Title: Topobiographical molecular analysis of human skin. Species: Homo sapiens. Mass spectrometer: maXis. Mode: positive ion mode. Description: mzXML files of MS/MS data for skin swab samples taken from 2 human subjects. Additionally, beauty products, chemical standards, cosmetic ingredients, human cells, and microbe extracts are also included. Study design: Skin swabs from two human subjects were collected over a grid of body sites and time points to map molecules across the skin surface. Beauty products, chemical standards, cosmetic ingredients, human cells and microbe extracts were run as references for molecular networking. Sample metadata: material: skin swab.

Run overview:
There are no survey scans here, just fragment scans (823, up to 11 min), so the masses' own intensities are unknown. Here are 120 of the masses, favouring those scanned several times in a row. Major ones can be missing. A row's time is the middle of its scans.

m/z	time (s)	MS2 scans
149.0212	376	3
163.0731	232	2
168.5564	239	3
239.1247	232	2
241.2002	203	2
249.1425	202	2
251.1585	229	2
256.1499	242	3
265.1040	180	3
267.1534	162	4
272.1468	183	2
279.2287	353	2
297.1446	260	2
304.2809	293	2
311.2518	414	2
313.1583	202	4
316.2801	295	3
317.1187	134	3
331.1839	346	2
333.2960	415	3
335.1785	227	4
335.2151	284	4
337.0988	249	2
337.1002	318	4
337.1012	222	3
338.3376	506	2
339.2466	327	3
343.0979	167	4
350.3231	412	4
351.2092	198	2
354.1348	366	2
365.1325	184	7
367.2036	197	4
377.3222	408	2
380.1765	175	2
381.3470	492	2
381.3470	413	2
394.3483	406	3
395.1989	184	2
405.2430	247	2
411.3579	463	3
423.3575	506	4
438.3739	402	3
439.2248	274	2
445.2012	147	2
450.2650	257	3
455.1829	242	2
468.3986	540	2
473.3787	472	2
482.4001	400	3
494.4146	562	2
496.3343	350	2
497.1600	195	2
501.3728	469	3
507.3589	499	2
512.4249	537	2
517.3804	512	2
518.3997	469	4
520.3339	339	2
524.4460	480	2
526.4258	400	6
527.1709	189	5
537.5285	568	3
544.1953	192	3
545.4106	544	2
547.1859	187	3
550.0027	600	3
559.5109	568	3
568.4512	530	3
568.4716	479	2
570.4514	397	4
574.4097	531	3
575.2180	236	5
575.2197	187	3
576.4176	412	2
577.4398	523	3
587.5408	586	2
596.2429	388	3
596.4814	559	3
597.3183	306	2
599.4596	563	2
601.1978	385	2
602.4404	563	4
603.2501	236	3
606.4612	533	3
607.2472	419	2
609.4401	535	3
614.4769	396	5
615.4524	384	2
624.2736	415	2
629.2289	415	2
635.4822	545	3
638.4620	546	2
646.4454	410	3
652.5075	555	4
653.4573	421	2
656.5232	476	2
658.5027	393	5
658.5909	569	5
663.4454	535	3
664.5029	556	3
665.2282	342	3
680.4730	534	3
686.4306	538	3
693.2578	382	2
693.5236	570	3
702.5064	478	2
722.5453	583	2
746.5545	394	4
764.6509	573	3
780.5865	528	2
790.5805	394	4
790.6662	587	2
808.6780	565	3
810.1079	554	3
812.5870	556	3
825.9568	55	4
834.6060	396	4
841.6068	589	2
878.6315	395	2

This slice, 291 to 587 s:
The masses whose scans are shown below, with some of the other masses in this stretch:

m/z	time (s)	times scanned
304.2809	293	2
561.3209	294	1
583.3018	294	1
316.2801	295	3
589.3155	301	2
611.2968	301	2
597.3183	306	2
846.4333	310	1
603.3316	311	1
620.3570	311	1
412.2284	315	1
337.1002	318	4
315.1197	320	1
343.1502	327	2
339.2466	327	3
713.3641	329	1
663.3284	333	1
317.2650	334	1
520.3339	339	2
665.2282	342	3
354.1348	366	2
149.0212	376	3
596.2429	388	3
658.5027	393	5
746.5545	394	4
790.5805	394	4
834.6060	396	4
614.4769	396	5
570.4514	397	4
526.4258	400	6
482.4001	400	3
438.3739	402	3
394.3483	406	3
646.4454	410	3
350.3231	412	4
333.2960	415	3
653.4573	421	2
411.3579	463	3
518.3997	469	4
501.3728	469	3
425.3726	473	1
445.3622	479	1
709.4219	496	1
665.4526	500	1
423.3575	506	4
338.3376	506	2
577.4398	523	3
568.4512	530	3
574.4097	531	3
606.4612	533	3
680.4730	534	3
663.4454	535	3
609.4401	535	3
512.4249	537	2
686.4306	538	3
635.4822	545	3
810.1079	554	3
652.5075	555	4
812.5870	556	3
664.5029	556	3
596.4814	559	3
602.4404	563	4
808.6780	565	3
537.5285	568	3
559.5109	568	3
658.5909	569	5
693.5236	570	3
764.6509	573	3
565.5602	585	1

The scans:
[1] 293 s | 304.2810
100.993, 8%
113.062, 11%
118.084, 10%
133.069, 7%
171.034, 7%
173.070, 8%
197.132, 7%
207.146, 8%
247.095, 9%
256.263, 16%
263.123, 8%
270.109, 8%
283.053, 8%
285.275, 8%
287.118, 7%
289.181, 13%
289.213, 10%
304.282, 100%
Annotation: Tentative composition C17H38NO3+. A better scan would help confirm this.

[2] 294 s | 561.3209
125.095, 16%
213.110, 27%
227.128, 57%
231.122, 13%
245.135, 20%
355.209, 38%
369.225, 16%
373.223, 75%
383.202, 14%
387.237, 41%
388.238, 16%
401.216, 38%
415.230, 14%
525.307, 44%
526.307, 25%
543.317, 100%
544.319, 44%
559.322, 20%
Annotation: Tentative composition C28H49O11+.
Assigned peaks: m/z 125.095 C8H13O+; m/z 213.110 C11H17O4+; m/z 227.128 C12H19O4+; m/z 231.122 C11H19O5+; m/z 245.135 C12H21O5+; m/z 355.209 C19H31O6+; m/z 369.225 C20H33O6+; m/z 373.223 C19H33O7+; m/z 383.202 C20H31O7+; m/z 387.237 C20H35O7+; m/z 401.216 C20H33O8+; m/z 415.230 C21H35O8+; m/z 525.307 C28H45O9+ (2 H2O lost); m/z 543.317 C28H47O10+ (H2O lost)

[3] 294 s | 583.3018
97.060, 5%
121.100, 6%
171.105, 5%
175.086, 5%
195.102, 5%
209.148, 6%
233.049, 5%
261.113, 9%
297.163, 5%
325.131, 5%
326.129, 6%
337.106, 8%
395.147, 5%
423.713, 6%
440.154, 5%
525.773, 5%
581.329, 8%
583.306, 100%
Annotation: Tentative composition C28H48NaO11+.
Assigned peaks: m/z 195.102 C11H15O3+; m/z 209.148 C11H22NaO2+; m/z 261.113 C15H17O4+; m/z 337.106 C11H22NaO10+; m/z 395.147 C14H28NaO11+; m/z 583.306 C28H48NaO11+ (precursor)

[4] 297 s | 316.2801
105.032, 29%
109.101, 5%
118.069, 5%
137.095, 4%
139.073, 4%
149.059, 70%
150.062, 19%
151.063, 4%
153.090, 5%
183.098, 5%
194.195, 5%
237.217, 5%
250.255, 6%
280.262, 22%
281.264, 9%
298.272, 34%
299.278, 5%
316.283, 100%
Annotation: Tentative composition C18H38NO3+.

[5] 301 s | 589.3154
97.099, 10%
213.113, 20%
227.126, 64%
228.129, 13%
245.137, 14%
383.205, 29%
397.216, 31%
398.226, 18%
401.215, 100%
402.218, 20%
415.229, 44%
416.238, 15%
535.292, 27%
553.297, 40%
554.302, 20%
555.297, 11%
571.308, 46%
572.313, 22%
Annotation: Tentative composition C29H49O12+.
Assigned peaks: m/z 97.099 C7H13+; m/z 213.113 C11H17O4+; m/z 227.126 C12H19O4+; m/z 245.137 C12H21O5+; m/z 383.205 C20H31O7+; m/z 397.216 C21H33O7+; m/z 401.215 C20H33O8+; m/z 415.229 C21H35O8+; m/z 535.292 C29H43O9+ (3 H2O lost); m/z 553.297 C29H45O10+ (2 H2O lost); m/z 571.308 C29H47O11+ (H2O lost)

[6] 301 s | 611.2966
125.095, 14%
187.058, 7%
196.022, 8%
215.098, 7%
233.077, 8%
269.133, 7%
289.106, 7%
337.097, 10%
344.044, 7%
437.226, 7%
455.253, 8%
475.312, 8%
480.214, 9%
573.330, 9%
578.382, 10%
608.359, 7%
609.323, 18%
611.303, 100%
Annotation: Composition C29H48NaO12+; not identified further. (p = 0.91). Likely class: Glycerolipids. This ion alone may not settle the call.
Assigned peaks: m/z 125.095 C8H13O+; m/z 437.226 C27H33O5+; m/z 611.303 C29H48NaO12+ (precursor)

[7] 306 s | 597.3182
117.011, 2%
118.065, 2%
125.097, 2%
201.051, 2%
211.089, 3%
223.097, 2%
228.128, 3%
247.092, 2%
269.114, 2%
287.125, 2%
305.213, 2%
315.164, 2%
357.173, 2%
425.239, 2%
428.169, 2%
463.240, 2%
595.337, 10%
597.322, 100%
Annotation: Tentative composition C29H50NaO11+. This ion alone may not settle the call.

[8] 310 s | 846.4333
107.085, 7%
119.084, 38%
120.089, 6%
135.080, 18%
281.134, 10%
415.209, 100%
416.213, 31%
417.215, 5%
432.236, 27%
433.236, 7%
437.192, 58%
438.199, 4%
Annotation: Tentative composition C48H64NO12+. This ion alone may not settle the call. (p = 0.70).
Assigned peaks: m/z 107.085 C8H11+; m/z 119.084 C9H11+; m/z 135.080 C9H11O+; m/z 415.209 C24H31O6+; m/z 432.236 C24H34NO6+; m/z 438.199 C18H32NO11+

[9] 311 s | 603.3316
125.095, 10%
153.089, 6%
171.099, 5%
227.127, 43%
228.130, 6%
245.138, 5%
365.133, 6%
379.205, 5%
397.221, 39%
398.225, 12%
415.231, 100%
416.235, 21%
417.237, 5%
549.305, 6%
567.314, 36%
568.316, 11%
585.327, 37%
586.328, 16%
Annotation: Tentative composition C30H51O12+.
Assigned peaks: m/z 125.095 C8H13O+; m/z 153.089 C9H13O2+; m/z 171.099 C9H15O3+; m/z 227.127 C12H19O4+; m/z 245.138 C12H21O5+; m/z 379.205 C21H31O6+; m/z 397.221 C21H33O7+; m/z 415.231 C21H35O8+; m/z 549.305 C30H45O9+ (3 H2O lost); m/z 567.314 C30H47O10+ (2 H2O lost); m/z 585.327 C30H49O11+ (H2O lost)

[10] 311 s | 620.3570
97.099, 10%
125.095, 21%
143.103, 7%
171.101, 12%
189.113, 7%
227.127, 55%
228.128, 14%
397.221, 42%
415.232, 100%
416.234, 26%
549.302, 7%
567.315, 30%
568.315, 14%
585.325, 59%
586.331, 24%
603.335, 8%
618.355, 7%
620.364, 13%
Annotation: Tentative composition C30H54NO12+.
Assigned peaks: m/z 97.099 C7H13+; m/z 125.095 C8H13O+; m/z 171.101 C9H15O3+; m/z 189.113 C9H17O4+; m/z 227.127 C12H19O4+; m/z 397.221 C21H33O7+; m/z 415.232 C21H35O8+; m/z 549.302 C30H45O9+; m/z 567.315 C30H47O10+ (2 H2O + NH3 lost); m/z 585.325 C30H49O11+ (H2O + NH3 lost); m/z 603.335 C30H51O12+ (NH3 lost); m/z 620.364 C30H54NO12+ (precursor)

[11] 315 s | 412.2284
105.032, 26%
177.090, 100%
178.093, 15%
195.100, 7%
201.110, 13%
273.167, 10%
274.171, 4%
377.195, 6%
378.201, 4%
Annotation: Ion C21H34NO7+, likely [M+NH4]+ of C21H30O7; structure open. (p = 0.77).
Assigned peaks: m/z 105.032 C7H5O+; m/z 177.090 C11H13O2+; m/z 195.100 C11H15O3+; m/z 201.110 C10H17O4+; m/z 273.167 C14H25O5+; m/z 377.195 C21H29O6+ (H2O + NH3 lost)

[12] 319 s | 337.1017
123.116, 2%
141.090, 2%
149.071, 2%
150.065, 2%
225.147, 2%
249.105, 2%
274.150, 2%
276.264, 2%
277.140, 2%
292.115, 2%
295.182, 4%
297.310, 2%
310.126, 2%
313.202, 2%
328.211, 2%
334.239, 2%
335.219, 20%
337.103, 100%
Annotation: Composition C18H18NaO5+; not identified further. This ion alone may not settle the call.

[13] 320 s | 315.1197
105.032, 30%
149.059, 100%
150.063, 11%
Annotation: Likely Diethylene glycol dibenzoate, O=C(OCCOCCOC(=O)c1ccccc1)c1ccccc1 or a close isomer (C18H18O5, [M+H]+). (p = 0.86).
Assigned peaks: m/z 105.032 C7H5O+; m/z 149.059 C9H9O2+
Ranked candidates for C18H18O5 [M+H]+: Diethylene glycol dibenzoate, O=C(OCCOCCOC(=O)c1ccccc1)c1ccccc1 0.41; none of these 0.59

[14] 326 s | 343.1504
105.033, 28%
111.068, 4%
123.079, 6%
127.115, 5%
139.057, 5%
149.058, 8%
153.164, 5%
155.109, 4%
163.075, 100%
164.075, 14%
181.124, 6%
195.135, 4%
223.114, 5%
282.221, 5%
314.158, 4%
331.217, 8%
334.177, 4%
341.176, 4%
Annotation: Tentatively Di(propylene glycol) dibenzoate, CC(COCC(C)OC(=O)c1ccccc1)OC(=O)c1ccccc1 or a related isomer (C20H22O5, [M+H]+). A better scan would help confirm this. (p = 0.62).
Assigned peaks: m/z 105.033 C7H5O+; m/z 123.079 C8H11O+; m/z 149.058 C9H9O2+; m/z 163.075 C10H11O2+; m/z 195.135 C12H19O2+
Ranked candidates for C20H22O5 [M+H]+: Di(propylene glycol) dibenzoate, CC(COCC(C)OC(=O)c1ccccc1)OC(=O)c1ccccc1 0.27; 2-(2-benzoyloxypropoxy)propyl benzoate, CC(COC(=O)c1ccccc1)OCC(C)OC(=O)c1ccccc1 0.18; 3-(3-benzoyloxypropoxy)propyl benzoate, O=C(OCCCOCCCOC(=O)c1ccccc1)c1ccccc1 0.07; none of these 0.48

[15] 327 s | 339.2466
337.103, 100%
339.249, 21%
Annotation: Tentative composition C18H36NaO4+. A better scan would help confirm this. Much of the strong signal is not assigned to this ion.

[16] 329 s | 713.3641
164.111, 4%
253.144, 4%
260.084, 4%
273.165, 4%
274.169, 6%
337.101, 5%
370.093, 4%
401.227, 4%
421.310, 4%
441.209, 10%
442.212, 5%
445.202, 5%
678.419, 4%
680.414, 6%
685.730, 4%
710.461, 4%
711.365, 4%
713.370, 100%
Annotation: Ion C34H58NaO14+, likely [M+Na]+ of C34H58O14; structure open. This ion alone may not settle the call. (p = 0.72).
Assigned peaks: m/z 253.144 C14H21O4+; m/z 401.227 C22H34NaO5+

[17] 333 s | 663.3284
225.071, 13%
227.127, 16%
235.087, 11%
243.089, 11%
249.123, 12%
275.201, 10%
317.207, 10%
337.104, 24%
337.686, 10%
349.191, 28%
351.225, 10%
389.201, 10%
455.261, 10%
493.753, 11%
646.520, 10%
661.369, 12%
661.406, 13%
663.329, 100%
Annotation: Ion C33H52NaO12+, likely [M+Na]+ of C33H52O12; structure open. This ion alone may not settle the call. (p = 0.73).
Assigned peaks: m/z 225.071 C9H14NaO5+; m/z 249.123 C16H18NaO+; m/z 275.201 C18H27O2+; m/z 351.225 C22H32NaO2+; m/z 389.201 C15H33O11+; m/z 663.329 C33H52NaO12+ (precursor)

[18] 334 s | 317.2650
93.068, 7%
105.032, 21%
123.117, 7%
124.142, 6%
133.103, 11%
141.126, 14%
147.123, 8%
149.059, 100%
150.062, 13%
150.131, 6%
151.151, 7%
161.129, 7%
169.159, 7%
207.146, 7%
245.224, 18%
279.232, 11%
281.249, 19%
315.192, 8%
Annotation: Tentative composition C18H37O4+. A better scan would help confirm this.

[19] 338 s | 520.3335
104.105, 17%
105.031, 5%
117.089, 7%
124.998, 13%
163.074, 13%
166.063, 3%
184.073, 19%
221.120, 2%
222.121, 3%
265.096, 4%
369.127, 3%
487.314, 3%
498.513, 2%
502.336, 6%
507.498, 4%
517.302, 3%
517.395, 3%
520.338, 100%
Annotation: Tentatively the lipid LPC 18:2 (C26H50NO7P, [M+H]+). A better scan would help confirm this. (p = 0.53).
Assigned peaks: m/z 104.105 C5H14NO+; m/z 105.031 C7H5O+; m/z 117.089 C6H13O2+; m/z 124.998 C2H6O4P+; m/z 163.074 C10H11O2+; m/z 265.096 C14H18O3P+; m/z 520.338 C26H51NO7P+ (precursor)

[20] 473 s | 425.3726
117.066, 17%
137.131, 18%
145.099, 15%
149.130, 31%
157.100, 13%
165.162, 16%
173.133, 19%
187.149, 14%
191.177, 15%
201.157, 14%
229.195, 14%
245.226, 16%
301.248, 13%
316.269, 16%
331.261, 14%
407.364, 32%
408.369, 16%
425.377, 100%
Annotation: Composition C30H49O+; not identified further. A better scan would help confirm this. (p = 0.92).
Assigned peaks: m/z 137.131 C10H17+; m/z 145.099 C11H13+; m/z 149.130 C11H17+; m/z 157.100 C12H13+; m/z 165.162 C12H21+; m/z 173.133 C13H17+; m/z 187.149 C14H19+; m/z 191.177 C14H23+; m/z 229.195 C17H25+; m/z 245.226 C18H29+; m/z 301.248 C21H33O+; m/z 407.364 C30H47+ (H2O lost); m/z 425.377 C30H49O+ (precursor)
Ranked candidates: Protopanaxadiol, CC(C)=CCCC(C)(O)C1CCC2(C)C1C(O)CC1C3(C)CCC(O)C(C)(C)C3CCC12C as [M+H-2H2O]+ 0.04; CC(C)=CCCC(C)C1CCC2(C)C3=CC=C4C(C)(C)C(O)CCC4(C)C3CCC12C as [M+H]+ 0.03; CC(C)=CCCC(C)C1CCC2(C)C3CCC4C(=CCC(O)C4(C)C)CC3=CCC12C as [M+H]+ 0.03; none of these 0.90

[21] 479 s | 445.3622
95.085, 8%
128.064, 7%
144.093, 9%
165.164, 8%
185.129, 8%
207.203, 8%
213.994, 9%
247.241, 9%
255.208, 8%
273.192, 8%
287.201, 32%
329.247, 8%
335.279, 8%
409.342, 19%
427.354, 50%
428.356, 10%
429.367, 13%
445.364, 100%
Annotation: Tentative composition C29H49O3+. A better scan would help confirm this. (p = 0.69).
Assigned peaks: m/z 95.085 C7H11+; m/z 165.164 C12H21+; m/z 185.129 C14H17+; m/z 247.241 C18H31+; m/z 255.208 C19H27+; m/z 287.201 C19H27O2+; m/z 329.247 C22H33O2+; m/z 409.342 C29H45O+ (2 H2O lost); m/z 427.354 C29H47O2+ (H2O lost); m/z 445.364 C29H49O3+ (precursor)

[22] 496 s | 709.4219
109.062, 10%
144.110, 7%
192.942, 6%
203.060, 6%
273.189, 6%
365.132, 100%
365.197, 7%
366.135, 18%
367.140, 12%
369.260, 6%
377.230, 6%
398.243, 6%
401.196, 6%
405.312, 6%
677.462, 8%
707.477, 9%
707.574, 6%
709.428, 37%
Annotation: Tentative composition C37H66KO10+. This ion alone may not settle the call.

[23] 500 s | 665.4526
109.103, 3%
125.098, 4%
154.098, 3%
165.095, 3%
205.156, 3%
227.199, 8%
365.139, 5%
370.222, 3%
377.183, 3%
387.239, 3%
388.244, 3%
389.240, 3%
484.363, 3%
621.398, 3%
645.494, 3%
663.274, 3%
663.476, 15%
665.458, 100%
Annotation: Composition C36H66NaO9+; not identified further. This ion alone may not settle the call.

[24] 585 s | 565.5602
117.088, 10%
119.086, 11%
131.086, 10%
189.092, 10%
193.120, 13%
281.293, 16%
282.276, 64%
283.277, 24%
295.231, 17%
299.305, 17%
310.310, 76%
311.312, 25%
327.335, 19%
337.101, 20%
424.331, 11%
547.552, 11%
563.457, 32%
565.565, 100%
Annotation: Composition C36H73N2O2+; not identified further. A better scan would help confirm this.

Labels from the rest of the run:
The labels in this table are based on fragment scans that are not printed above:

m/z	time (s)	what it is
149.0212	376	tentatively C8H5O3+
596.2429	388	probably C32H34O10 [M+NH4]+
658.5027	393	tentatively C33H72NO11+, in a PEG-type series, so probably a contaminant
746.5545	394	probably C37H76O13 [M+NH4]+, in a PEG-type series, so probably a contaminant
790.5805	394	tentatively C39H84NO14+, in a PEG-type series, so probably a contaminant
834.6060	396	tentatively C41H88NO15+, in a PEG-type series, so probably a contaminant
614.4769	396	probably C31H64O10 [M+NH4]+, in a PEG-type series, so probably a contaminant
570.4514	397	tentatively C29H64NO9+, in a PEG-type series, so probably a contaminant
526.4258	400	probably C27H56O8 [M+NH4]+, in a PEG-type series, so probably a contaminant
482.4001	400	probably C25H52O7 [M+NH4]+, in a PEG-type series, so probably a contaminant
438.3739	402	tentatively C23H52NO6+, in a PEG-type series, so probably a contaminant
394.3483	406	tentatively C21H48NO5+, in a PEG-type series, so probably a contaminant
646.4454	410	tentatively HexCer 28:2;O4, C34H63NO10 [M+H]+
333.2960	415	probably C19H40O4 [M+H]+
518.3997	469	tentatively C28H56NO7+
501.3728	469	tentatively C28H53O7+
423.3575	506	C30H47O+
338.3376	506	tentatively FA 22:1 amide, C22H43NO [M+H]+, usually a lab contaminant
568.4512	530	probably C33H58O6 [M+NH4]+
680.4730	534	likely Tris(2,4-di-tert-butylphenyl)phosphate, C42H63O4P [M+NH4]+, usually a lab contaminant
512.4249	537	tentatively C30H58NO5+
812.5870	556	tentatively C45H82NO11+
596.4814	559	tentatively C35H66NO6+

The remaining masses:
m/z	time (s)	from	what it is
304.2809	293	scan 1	tentatively C17H38NO3+
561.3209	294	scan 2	tentatively C28H49O11+
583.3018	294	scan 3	tentatively C28H48NaO11+
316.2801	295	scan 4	tentatively C18H38NO3+
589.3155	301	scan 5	tentatively C29H49O12+
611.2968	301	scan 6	probably C29H48NaO12+
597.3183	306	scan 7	tentatively C29H50NaO11+
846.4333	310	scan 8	tentatively C48H64NO12+
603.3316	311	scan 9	tentatively C30H51O12+
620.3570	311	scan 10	tentatively C30H54NO12+
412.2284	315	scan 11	probably C21H30O7 [M+NH4]+
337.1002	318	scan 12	probably C18H18NaO5+
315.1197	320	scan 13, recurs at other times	likely Diethylene glycol dibenzoate or an isomer, C18H18O5 [M+H]+, usually a lab contaminant (perhaps background, or a peak's tail)
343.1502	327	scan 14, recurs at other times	tentatively Di(propylene glycol) dibenzoate or an isomer, C20H22O5 [M+H]+, usually a lab contaminant (perhaps background, or a peak's tail)
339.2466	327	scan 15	tentatively C18H36NaO4+ (the spectrum may be mixed)
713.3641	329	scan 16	probably C34H58O14 [M+Na]+
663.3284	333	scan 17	probably C33H52O12 [M+Na]+
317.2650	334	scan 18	tentatively C18H37O4+
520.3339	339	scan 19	tentatively LPC 18:2, C26H50NO7P [M+H]+
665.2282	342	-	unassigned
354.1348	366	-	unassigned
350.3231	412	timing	probably [M+NH4]+ of the molecule that gives 333.2960 (C19H40O4)
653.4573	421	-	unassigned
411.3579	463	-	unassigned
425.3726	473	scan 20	probably C30H49O+
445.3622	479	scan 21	tentatively C29H49O3+
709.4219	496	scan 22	tentatively C37H66KO10+
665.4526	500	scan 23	probably C36H66NaO9+
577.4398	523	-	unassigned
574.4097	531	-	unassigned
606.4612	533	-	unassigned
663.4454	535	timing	probably [M+H]+ of the molecule that gives 680.4730 (likely Tris(2,4-di-tert-butylphenyl)phosphate), usually a lab contaminant
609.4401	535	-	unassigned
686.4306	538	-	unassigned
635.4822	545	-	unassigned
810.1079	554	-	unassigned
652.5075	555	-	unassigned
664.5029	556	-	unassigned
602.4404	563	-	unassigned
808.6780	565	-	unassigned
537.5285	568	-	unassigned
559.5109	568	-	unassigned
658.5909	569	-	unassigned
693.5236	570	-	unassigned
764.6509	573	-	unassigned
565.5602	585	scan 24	probably C36H73N2O2+

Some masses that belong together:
- At 415 s, 2 masses probably come from one molecule, C19H40O4: 333.2960 [M+H]+ and 350.3231 [M+NH4]+.
- At 534 s, 2 masses probably come from one molecule, likely Tris(2,4-di-tert-butylphenyl)phosphate (C42H63O4P), usually a lab contaminant: 680.4730 [M+NH4]+ and 663.4454 [M+H]+.